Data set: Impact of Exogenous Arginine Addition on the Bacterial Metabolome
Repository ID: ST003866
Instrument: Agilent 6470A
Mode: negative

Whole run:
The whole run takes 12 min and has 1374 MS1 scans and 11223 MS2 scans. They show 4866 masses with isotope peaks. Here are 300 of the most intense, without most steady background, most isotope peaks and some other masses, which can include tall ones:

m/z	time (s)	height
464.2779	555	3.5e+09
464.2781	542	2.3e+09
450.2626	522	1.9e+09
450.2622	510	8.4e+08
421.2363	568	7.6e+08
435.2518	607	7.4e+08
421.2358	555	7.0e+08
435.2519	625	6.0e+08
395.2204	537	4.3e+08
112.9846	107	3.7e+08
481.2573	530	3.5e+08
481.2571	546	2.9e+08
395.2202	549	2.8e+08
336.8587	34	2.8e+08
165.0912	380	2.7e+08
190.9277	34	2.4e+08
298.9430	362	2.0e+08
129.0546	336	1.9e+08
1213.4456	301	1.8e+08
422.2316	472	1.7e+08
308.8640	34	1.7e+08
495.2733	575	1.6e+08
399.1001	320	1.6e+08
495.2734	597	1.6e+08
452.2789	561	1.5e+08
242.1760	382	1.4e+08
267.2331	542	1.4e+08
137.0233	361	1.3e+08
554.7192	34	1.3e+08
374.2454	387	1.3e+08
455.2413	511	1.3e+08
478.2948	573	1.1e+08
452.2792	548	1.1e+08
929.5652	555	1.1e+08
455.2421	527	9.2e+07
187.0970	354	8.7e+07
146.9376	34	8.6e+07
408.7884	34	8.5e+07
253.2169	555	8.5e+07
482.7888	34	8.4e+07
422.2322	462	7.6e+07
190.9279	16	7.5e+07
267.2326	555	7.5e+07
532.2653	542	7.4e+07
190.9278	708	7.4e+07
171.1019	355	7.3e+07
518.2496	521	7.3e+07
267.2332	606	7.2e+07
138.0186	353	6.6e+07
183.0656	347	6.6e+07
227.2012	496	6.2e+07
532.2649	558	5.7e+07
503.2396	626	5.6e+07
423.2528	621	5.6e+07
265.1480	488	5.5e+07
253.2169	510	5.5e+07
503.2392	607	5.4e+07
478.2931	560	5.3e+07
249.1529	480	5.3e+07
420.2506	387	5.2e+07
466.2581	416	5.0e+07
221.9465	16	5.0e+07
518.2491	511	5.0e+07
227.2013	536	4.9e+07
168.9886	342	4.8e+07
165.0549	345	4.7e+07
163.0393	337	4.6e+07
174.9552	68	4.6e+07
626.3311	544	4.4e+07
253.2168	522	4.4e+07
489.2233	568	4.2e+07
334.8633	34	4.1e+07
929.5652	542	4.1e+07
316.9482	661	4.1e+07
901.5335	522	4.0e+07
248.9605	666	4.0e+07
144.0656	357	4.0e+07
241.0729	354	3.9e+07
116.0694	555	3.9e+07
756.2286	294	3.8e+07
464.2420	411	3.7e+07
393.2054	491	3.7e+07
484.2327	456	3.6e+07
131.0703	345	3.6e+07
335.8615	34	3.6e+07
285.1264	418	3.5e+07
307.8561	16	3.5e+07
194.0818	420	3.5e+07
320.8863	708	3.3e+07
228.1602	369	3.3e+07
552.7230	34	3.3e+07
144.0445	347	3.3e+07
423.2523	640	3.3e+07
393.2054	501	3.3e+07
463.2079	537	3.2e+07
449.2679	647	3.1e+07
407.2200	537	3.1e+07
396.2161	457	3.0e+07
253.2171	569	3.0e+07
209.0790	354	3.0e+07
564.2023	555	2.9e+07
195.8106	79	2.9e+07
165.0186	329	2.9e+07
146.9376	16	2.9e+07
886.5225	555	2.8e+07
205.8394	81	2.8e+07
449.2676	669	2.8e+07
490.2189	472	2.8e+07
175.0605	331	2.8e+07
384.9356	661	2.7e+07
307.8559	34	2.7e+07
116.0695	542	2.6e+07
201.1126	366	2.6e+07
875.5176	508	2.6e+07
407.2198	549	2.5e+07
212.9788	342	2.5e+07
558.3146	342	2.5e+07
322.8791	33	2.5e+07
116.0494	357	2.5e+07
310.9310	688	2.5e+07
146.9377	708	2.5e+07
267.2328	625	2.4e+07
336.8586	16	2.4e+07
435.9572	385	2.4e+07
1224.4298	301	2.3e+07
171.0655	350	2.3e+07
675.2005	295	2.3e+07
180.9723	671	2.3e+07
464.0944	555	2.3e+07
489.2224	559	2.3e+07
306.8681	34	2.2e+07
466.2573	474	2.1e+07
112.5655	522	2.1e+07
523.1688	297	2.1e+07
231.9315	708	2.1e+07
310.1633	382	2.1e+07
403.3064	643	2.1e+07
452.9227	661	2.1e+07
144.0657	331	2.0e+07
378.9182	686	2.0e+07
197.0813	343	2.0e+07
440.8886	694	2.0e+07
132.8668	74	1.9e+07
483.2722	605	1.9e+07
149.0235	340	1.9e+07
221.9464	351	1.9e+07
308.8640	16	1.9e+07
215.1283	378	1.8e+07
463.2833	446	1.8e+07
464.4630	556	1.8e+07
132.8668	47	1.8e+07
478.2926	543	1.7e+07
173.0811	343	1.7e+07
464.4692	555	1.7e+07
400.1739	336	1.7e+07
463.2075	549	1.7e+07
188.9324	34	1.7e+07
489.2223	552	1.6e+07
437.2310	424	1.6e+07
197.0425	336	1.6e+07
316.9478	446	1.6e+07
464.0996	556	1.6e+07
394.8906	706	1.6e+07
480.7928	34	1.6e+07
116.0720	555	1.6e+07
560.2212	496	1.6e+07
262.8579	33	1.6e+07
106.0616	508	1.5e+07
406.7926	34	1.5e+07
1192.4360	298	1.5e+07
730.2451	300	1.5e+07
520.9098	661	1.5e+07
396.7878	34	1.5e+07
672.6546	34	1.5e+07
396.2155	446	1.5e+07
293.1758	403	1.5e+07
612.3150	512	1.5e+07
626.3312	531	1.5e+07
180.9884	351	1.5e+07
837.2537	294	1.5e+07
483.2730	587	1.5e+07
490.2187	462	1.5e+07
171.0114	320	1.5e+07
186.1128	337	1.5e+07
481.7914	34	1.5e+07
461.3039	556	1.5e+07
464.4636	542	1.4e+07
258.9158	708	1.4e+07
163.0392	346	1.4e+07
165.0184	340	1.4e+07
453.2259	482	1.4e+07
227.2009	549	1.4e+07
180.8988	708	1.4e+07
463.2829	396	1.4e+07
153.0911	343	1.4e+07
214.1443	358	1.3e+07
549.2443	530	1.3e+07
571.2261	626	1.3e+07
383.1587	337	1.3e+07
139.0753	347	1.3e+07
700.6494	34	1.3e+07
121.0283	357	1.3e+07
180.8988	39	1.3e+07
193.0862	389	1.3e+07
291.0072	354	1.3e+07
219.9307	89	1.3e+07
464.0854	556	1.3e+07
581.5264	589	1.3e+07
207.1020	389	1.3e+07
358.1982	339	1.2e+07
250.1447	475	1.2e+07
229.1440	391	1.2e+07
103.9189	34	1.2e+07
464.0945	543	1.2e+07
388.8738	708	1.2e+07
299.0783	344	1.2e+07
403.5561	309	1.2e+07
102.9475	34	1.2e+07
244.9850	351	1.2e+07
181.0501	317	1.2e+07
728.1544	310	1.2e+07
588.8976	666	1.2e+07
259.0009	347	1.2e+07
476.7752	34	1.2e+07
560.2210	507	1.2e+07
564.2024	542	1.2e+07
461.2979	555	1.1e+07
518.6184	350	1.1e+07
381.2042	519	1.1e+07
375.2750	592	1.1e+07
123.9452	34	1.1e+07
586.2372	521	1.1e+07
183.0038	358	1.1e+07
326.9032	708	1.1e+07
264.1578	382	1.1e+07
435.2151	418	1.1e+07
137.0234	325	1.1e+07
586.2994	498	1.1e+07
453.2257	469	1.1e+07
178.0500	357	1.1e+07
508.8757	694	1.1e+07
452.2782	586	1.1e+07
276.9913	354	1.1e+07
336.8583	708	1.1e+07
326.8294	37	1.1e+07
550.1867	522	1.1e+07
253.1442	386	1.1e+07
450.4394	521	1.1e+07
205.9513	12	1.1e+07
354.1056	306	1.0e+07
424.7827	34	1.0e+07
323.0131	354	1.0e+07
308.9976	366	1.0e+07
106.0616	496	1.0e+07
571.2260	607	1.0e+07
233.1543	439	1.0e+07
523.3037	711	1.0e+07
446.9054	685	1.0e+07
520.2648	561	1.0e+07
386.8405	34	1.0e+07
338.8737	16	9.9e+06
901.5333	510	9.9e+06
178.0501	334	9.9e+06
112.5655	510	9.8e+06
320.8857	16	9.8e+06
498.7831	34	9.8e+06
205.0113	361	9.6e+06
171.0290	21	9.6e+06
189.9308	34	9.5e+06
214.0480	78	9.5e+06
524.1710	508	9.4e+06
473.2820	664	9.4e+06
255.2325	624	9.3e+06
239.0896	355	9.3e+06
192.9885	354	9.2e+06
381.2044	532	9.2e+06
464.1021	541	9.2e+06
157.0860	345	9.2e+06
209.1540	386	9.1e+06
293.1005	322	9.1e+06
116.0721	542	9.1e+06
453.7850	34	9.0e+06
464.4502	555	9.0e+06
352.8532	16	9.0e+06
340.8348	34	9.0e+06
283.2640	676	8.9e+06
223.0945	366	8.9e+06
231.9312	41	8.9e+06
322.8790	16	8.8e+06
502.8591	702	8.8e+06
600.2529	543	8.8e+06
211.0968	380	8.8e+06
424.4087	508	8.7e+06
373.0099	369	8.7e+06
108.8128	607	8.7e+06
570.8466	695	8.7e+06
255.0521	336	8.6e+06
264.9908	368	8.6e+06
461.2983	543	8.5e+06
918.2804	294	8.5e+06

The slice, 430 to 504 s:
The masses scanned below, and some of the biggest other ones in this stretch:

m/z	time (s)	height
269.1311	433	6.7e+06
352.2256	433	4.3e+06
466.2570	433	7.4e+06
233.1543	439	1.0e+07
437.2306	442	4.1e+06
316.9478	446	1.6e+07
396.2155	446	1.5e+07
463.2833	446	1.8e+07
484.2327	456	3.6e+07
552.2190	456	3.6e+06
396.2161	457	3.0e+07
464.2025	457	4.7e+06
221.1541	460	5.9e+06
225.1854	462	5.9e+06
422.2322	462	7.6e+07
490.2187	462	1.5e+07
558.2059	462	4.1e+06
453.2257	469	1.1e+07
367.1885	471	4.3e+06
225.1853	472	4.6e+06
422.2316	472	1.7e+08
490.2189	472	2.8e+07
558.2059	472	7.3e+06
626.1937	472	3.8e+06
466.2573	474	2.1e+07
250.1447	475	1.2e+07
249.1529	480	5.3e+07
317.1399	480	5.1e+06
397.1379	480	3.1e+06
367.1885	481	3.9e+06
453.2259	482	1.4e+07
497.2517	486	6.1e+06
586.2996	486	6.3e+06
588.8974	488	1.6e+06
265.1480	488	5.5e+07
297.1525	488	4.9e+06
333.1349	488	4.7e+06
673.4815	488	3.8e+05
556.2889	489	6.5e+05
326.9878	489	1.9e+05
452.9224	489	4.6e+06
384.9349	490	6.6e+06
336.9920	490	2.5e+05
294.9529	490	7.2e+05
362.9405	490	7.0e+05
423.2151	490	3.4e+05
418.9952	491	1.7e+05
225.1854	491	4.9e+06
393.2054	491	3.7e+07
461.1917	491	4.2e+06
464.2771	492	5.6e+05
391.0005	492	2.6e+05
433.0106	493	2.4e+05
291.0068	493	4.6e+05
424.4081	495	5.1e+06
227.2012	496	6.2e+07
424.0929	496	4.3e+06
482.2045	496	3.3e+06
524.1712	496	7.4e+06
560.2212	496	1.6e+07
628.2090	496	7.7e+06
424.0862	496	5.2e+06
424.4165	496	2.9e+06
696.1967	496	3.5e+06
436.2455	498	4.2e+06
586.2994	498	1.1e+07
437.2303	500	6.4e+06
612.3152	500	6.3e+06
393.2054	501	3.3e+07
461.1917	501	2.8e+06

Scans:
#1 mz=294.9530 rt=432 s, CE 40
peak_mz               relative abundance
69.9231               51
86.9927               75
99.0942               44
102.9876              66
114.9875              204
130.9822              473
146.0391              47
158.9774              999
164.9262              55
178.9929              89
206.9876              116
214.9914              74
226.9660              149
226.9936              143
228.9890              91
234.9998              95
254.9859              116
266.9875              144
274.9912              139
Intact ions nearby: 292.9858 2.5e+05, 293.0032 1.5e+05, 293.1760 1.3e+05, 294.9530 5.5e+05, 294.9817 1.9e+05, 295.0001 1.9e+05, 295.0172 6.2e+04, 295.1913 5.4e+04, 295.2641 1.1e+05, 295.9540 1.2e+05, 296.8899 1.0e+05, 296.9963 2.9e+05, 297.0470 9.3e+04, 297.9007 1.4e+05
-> Likely inorganic or metal-containing ion. Confidence 0.80. The spectrum may be mixed.

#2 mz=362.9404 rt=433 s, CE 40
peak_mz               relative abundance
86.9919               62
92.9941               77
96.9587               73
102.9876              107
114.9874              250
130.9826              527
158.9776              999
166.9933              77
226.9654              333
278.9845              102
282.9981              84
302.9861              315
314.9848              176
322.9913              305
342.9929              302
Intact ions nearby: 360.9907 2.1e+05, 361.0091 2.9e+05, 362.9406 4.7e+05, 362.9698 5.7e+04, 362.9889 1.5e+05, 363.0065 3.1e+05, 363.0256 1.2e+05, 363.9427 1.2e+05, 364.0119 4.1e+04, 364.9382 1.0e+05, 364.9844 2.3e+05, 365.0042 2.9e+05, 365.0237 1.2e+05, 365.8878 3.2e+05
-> Likely inorganic or metal-containing ion. Confidence 0.80. The spectrum may be mixed.

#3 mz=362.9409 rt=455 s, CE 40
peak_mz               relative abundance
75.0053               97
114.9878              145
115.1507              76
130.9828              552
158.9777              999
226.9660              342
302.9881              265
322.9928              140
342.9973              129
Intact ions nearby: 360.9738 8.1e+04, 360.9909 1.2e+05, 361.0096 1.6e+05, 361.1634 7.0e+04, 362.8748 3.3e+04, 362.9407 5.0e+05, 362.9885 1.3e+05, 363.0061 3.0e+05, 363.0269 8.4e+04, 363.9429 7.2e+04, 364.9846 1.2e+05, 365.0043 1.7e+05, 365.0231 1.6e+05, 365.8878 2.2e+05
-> Likely inorganic or metal-containing ion. Confidence 0.80. The spectrum may be mixed.

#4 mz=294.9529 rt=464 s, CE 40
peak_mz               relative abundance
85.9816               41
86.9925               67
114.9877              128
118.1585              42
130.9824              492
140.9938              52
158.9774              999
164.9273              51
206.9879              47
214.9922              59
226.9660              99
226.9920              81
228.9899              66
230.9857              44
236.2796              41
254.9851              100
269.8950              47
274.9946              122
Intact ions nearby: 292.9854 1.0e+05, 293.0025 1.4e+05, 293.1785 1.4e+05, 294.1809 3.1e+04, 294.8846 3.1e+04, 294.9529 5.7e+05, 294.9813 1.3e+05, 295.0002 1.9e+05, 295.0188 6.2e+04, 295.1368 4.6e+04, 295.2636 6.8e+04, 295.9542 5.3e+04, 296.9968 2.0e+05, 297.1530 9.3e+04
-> Likely inorganic or metal-containing ion. Confidence 0.80.

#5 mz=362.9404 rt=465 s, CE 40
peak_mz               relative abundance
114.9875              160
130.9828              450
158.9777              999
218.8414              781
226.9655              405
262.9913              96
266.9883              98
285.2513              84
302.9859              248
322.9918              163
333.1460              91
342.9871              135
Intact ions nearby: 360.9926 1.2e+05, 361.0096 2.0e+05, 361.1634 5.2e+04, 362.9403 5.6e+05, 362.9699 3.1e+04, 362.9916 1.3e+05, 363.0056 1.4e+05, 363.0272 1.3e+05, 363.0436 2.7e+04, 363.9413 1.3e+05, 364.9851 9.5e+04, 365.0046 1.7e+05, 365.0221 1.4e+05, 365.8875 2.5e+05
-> Likely inorganic or metal-containing ion. Confidence 0.80.

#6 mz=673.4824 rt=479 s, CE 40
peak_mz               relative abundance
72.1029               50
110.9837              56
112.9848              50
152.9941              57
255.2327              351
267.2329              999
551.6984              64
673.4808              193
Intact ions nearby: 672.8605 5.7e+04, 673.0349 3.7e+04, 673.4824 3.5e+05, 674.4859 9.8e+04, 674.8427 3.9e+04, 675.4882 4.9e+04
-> Likely formula C37H71O8P ([M-H]-, ion C37H70O8P-). Confidence 0.97. Likely class: Glycerophospholipids.
Structure candidates for C37H71O8P [M-H]-, most likely first: CCCCCCCC=CCCCCCCCC(=O)OC(COC(=O)CCCCCCCCCCCCCCC)COP(=O)(O)OC: 16% | none of these: 84%
Fragment ions: m/z 110.9837 CH4O4P- | m/z 152.9941 C3H6O5P- | m/z 255.2327 C16H31O2- | m/z 267.2329 C17H31O2- | m/z 673.4808 C37H70O8P- (precursor)

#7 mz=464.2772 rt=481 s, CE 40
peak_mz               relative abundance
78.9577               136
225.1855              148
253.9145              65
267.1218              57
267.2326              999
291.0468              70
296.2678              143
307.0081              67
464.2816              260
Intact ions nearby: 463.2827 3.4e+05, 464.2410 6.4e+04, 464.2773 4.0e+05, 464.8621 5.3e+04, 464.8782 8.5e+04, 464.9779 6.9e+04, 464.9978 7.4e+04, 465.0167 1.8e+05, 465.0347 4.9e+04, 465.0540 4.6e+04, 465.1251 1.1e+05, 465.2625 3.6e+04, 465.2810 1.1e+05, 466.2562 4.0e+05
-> Likely formula C22H44NO7P ([M-H]-, ion C22H43NO7P-). Confidence 0.95. Likely class: Glycerophospholipids.
Fragment ions: m/z 78.9577 O3P- | m/z 225.1855 C14H25O2- | m/z 267.2326 C17H31O2-

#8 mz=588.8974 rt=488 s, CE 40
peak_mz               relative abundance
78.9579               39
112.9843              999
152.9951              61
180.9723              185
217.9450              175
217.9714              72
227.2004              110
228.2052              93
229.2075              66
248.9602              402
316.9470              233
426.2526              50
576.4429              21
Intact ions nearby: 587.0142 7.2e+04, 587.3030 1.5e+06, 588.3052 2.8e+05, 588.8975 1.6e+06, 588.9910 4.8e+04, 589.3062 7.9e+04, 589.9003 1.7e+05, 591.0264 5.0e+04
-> Likely inorganic or metal-containing ion. Confidence 0.80.

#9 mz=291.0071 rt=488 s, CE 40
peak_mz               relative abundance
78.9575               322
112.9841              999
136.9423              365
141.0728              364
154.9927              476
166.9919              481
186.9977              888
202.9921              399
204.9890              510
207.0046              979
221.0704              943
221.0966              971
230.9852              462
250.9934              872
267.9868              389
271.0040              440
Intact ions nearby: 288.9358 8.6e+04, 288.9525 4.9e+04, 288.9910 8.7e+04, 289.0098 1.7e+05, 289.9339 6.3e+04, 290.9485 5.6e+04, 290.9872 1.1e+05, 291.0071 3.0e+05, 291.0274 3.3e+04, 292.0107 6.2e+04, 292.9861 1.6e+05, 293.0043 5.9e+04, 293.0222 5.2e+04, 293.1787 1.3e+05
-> Tentative composition C12H4F5O3-. Confidence 0.55.
Fragment ions: m/z 112.9841 C2F3O2-

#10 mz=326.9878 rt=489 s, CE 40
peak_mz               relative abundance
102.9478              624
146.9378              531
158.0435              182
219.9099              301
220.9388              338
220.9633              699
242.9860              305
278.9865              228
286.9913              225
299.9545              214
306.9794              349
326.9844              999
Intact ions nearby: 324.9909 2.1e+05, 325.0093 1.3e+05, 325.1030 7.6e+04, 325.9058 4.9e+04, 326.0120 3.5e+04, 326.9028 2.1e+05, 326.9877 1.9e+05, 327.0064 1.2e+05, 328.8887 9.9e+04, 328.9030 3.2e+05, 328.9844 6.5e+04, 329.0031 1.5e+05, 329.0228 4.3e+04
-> Likely inorganic or metal-containing ion. Confidence 0.65. The spectrum may be mixed.

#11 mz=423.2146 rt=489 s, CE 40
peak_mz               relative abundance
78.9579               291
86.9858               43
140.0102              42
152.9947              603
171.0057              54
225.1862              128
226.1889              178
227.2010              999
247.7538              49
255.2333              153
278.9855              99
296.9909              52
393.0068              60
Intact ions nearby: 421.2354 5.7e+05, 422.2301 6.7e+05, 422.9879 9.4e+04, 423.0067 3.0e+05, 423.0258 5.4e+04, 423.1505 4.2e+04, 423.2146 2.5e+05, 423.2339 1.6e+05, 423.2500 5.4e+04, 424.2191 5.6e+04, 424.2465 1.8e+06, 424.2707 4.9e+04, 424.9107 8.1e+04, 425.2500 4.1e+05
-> Tentative composition C19H36O8P-. Confidence 0.60. Likely class: Glycerophospholipids. The spectrum may be mixed.
Fragment ions: m/z 78.9579 O3P- | m/z 152.9947 C3H6O5P- | m/z 225.1862 C14H25O2- | m/z 227.2010 C14H27O2- | m/z 255.2333 C16H31O2-

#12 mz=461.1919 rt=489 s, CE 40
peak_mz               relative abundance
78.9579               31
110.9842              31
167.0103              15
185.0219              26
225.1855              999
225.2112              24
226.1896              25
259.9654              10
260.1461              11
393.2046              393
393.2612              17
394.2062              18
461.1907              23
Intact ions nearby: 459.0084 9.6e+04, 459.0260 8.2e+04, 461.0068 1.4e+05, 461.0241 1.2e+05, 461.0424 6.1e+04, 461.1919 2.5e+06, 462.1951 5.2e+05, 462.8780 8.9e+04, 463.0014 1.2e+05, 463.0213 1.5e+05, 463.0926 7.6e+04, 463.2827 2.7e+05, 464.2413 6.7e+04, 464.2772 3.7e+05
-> Likely formula C18H35O7P ([M-H+HCOONa]-, ion C19H35NaO9P-). Another ion of the same compound would help confirm this. Confidence 0.76.
Fragment ions: m/z 225.1855 C14H25O2- | m/z 461.1907 C19H35NaO9P- (precursor)

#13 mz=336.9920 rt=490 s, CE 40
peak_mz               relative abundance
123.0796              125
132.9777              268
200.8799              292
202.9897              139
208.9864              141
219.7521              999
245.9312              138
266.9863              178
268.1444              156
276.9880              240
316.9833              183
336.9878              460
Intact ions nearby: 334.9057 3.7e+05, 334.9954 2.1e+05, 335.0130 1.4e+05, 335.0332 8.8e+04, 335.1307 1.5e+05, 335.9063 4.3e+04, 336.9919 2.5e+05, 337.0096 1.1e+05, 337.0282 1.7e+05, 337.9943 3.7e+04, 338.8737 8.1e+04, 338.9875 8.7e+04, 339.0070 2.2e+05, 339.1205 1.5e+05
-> Likely inorganic or metal-containing ion. Confidence 0.65. The spectrum may be mixed.

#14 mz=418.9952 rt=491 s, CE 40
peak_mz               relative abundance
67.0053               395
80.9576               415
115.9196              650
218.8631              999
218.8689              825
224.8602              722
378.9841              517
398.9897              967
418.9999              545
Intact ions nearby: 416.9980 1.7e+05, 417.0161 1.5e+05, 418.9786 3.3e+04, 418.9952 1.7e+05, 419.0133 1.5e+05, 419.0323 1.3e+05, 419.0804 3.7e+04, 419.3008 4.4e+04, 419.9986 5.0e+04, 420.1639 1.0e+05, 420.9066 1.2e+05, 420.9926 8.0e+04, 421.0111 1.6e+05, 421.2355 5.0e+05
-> Likely inorganic or metal-containing ion. Confidence 0.65. The spectrum may be mixed.

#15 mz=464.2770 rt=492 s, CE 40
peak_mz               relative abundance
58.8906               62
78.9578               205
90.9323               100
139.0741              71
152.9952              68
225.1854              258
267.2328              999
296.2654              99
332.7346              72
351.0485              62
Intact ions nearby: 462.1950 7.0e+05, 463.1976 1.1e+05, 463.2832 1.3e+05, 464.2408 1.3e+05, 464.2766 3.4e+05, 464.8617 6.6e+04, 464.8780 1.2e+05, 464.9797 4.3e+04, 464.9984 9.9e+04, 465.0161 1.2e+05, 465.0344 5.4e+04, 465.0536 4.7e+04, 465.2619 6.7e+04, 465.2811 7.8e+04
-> Tentative composition C22H43NO7P-. Confidence 0.65. The spectrum may be mixed.
Fragment ions: m/z 78.9578 O3P- | m/z 139.0741 C8H11O2- | m/z 152.9952 C3H6O5P- | m/z 225.1854 C14H25O2- | m/z 267.2328 C17H31O2-

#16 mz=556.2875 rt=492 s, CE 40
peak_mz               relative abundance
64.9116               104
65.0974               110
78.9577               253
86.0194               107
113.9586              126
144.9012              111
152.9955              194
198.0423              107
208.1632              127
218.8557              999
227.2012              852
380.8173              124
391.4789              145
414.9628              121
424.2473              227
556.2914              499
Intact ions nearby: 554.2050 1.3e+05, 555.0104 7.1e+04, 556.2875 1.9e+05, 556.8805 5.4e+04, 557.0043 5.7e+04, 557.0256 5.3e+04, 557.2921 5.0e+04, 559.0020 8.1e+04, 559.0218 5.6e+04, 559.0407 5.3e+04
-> Tentative composition C24H47NO11P-. Another ion of the same compound would help confirm this.

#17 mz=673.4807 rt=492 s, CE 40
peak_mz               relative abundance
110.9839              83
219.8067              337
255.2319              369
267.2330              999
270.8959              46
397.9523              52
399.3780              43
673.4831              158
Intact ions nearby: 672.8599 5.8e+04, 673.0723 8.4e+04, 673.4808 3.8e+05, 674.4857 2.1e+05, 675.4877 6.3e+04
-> Likely formula C37H71O8P ([M-H]-, ion C37H70O8P-). Confidence 0.95. Likely class: Glycerophospholipids.
Structure candidates for C37H71O8P [M-H]-, most likely first: CCCCCCCC=CCCCCCCCC(=O)OC(COC(=O)CCCCCCCCCCCCCCC)COP(=O)(O)OC: 16% | none of these: 84%
Fragment ions: m/z 110.9839 CH4O4P- | m/z 255.2319 C16H31O2- | m/z 267.2330 C17H31O2- | m/z 673.4831 C37H70O8P- (precursor)

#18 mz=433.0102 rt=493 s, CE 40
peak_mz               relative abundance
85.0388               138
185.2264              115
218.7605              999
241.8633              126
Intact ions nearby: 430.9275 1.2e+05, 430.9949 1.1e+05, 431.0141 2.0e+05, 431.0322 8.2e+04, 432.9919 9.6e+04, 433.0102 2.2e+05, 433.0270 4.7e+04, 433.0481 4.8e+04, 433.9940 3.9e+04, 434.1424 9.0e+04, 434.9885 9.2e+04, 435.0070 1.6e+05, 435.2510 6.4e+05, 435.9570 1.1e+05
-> Likely inorganic or metal-containing ion. Confidence 0.65.

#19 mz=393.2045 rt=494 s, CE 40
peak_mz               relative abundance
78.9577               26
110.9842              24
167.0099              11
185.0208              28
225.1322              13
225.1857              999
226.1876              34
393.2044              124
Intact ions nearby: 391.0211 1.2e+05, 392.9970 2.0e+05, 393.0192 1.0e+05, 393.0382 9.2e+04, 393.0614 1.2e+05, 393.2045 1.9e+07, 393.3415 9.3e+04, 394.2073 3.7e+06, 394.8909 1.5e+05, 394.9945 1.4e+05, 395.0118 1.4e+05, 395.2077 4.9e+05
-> Comes out with scan 12, and the two masses fit one molecule, C18H35O7P, as [M-H+HCOONa]- there and [M-H]- here. So this ion is probably C18H34O7P-.
Structure candidates for C18H35O7P [M-H]-, most likely first: CCCCC=CCCCCCCCC(=O)OCC(O)COP(=O)(O)OC (in silico): 11% | CCCCC=CCCCCCCCC(=O)OC(CO)COP(=O)(O)OC (in silico): 7% | none of these: 82%
Fragment ions: m/z 225.1857 C14H25O2- | m/z 393.2044 C18H34O7P- (precursor)

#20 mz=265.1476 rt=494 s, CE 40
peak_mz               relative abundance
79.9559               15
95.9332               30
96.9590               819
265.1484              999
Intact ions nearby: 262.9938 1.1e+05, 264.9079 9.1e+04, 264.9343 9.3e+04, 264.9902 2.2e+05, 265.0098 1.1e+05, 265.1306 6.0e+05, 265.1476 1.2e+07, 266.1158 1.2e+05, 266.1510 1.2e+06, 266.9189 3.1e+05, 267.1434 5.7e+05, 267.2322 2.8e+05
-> Composition C12H25O4S-; not identified further. Confidence 0.90. Likely class: Organic sulfuric acids and derivatives.
Structure candidates for C12H26O4S [M-H]-, most likely first: dodecan-6-yl hydrogen sulfate, CCCCCCC(CCCCC)OS(=O)(=O)O: 9% | Dodecyl sulfate, CCCCCCCCCCCCOS(=O)(=O)O: 7% | dodecan-5-yl hydrogen sulfate, CCCCCCCC(CCCC)OS(=O)(=O)O: 7% | 4-methylundecyl hydrogen sulfate, CCCCCCCC(C)CCCOS(=O)(=O)O: 6% | 5-methylundecyl hydrogen sulfate, CCCCCCC(C)CCCCOS(=O)(=O)O: 6% | none of these: 65%
Fragment ions: m/z 96.9590 HO4S- | m/z 265.1484 C12H25O4S- (precursor)

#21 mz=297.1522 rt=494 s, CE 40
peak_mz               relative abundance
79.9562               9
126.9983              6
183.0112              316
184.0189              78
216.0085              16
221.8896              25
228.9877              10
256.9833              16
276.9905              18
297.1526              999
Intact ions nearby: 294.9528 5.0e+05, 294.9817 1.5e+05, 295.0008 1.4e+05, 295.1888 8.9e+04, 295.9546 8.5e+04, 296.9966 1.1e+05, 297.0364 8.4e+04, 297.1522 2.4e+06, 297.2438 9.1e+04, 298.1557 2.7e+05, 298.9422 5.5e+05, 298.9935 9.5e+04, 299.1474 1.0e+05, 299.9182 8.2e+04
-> Likely metal adduct ion. Confidence 0.59.

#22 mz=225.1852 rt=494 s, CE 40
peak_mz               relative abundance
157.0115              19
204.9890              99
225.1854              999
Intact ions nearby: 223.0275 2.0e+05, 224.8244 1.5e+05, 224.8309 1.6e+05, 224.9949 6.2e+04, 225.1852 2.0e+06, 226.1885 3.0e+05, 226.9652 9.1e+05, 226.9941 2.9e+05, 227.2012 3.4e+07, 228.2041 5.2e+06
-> Appears at about the same time as scan 12, whose fragments include this mass, so it may be a piece formed before the scan. Going by this scan only: Tentative composition C14H25O2-. A better scan would help confirm this.

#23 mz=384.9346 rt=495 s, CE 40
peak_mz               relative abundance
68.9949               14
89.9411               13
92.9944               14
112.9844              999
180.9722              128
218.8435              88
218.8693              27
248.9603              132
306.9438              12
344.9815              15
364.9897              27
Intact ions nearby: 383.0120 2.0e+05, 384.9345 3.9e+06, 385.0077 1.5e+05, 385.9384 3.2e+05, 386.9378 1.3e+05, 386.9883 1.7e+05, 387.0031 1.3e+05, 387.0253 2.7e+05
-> Likely salt cluster ion: C6O6F9Na2-. Confidence 0.96.

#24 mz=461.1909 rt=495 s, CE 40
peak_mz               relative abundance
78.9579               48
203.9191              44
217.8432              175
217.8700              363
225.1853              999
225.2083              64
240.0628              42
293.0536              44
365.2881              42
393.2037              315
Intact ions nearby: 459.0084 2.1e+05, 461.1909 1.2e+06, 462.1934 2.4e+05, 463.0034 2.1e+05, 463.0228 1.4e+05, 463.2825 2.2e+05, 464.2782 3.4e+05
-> Likely formula C18H35O7P ([M-H+HCOONa]-, ion C19H35NaO9P-). Another ion of the same compound would help confirm this. Confidence 0.76.
Fragment ions: m/z 78.9579 O3P- | m/z 225.1853 C14H25O2-

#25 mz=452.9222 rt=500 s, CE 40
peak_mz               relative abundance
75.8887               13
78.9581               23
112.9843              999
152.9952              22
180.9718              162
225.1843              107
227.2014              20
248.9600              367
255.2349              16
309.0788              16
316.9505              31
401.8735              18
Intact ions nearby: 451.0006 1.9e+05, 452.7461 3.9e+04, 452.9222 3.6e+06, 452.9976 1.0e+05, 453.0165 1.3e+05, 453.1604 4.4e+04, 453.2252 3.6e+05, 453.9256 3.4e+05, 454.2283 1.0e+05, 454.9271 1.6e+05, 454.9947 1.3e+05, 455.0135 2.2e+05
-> Likely salt cluster ion: C7H7O14Na6-. Confidence 0.90.

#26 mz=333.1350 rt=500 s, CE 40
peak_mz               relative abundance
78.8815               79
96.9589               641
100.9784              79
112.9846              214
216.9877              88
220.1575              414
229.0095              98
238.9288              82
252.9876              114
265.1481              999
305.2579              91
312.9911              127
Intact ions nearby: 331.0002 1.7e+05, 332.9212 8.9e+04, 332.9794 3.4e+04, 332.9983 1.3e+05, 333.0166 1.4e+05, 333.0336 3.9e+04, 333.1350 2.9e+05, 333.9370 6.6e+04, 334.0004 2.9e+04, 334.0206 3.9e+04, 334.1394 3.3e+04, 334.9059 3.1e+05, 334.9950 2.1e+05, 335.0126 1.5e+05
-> Tentatively Dodecyl sulfate, CCCCCCCCCCCCOS(=O)(=O)O or a related isomer (C12H26O4S, [M-H+HCOONa]-). Another ion of the same compound would help confirm this. Confidence 0.52. The spectrum may be mixed.
Fragment ions: m/z 96.9589 HO4S- | m/z 112.9846 C2H2NaO4- | m/z 265.1481 C12H25O4S- (CHNaO2 lost)

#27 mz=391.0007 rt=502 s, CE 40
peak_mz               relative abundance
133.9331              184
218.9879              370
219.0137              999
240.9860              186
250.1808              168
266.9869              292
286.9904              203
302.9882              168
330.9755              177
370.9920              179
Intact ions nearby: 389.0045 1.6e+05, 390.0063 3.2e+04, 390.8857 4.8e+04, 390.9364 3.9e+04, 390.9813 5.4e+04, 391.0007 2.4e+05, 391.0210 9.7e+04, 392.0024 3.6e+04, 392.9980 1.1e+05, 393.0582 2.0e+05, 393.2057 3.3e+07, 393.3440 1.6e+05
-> Losses from the precursor: HF to 370.9920, C2H4O2 to 330.9755. Formula: undetermined. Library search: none.

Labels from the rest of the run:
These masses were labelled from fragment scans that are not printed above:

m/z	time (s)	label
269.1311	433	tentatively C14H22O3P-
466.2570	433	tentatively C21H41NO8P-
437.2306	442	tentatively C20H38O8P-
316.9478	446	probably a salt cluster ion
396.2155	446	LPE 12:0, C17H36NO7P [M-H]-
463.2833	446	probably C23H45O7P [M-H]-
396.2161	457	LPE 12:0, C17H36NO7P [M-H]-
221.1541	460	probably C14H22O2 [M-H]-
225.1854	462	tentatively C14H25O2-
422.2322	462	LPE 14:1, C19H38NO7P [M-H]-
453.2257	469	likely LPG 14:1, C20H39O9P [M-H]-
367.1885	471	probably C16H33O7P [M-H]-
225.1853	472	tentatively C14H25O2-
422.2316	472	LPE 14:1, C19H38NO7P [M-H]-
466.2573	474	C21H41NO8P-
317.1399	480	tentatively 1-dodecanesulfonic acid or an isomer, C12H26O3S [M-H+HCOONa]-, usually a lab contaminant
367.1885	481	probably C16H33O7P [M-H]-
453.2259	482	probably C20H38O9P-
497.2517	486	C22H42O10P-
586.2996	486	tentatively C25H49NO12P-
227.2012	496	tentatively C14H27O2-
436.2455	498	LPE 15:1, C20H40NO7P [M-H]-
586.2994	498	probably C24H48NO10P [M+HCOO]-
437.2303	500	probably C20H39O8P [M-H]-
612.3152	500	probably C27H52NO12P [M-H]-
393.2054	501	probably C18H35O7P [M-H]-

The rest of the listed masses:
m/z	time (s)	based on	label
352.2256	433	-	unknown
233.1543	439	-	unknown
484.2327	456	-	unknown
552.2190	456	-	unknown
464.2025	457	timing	probably [M-H+HCOONa]- of the molecule that gives 396.2161 (LPE 12:0)
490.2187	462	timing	probably [M-H+HCOONa]- of the molecule that gives 422.2322 (LPE 14:1)
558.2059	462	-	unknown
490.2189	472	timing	probably [M-H+HCOONa]- of the molecule that gives 422.2316 (LPE 14:1)
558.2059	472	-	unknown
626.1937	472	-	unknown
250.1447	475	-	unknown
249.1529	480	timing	probably [M-H]- of the molecule that gives 317.1399 (tentatively 1-dodecanesulfonic acid or an isomer), usually a lab contaminant
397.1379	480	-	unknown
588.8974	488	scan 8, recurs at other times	probably an inorganic or metal-containing ion (perhaps background, or a peak's tail)
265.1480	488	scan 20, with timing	probably [M-H]- of the molecule that gives 333.1349 (tentatively Dodecyl sulfate or an isomer), usually a lab contaminant
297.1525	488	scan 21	probably a metal adduct ion
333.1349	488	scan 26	tentatively Dodecyl sulfate or an isomer, C12H26O4S [M-H+HCOONa]- (the spectrum may be mixed), usually a lab contaminant
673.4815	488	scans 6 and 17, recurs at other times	probably C37H71O8P [M-H]- (perhaps background, or a peak's tail)
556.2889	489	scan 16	tentatively C24H47NO11P-
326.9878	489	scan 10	probably an inorganic or metal-containing ion
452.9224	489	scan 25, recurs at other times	probably a salt cluster ion (perhaps background, or a peak's tail)
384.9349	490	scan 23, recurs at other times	probably a salt cluster ion (perhaps background, or a peak's tail)
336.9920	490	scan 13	probably an inorganic or metal-containing ion
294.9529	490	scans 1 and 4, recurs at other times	probably an inorganic or metal-containing ion (perhaps background, or a peak's tail)
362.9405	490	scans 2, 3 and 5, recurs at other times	probably an inorganic or metal-containing ion (perhaps background, or a peak's tail)
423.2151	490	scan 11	tentatively C19H36O8P- (the spectrum may be mixed)
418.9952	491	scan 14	probably an inorganic or metal-containing ion
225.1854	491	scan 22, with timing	C14H25O2-, probably an in-source fragment of the molecule that gives 393.2054 (C18H35O7P)
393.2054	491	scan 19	probably C18H35O7P [M-H]-
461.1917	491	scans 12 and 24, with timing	probably [M-H+HCOONa]- of the molecule that gives 393.2054 (C18H35O7P)
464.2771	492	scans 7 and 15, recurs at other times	probably C22H44NO7P [M-H]- (perhaps background, or a peak's tail)
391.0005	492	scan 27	unknown
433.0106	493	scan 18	probably an inorganic or metal-containing ion
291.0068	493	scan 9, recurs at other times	tentatively C12H4F5O3- (perhaps background, or a peak's tail)
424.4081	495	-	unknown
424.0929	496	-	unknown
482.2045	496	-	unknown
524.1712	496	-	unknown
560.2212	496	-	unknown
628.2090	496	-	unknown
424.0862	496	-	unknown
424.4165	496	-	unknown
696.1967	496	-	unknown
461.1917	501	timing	probably [M-H+HCOONa]- of the molecule that gives 393.2054 (C18H35O7P)

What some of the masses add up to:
- At 457 s, 2 masses probably come from one molecule, LPE 12:0 (C17H36NO7P): 396.2161 [M-H]- and 464.2025 [M-H+HCOONa]-.
- At 462 s, 2 masses probably come from one molecule, LPE 14:1 (C19H38NO7P): 422.2322 [M-H]- and 490.2187 [M-H+HCOONa]-.
- At 472 s, 2 masses probably come from one molecule, LPE 14:1 (C19H38NO7P): 422.2316 [M-H]- and 490.2189 [M-H+HCOONa]-.
- At 480 s, 2 masses probably come from one molecule, tentatively 1-dodecanesulfonic acid or an isomer (C12H26O3S), usually a lab contaminant: 317.1399 [M-H+HCOONa]- and 249.1529 [M-H]-.
- At 488 s, 2 masses probably come from one molecule, tentatively Dodecyl sulfate or an isomer (C12H26O4S), usually a lab contaminant: 333.1349 [M-H+HCOONa]- and 265.1480 [M-H]-.
- At 491 s, 3 masses probably come from one molecule, C18H35O7P: 393.2054 [M-H]-, 461.1917 [M-H+HCOONa]- and 225.1854 fragment.
- At 501 s, 2 masses probably come from one molecule, C18H35O7P: 393.2054 [M-H]- and 461.1917 [M-H+HCOONa]-.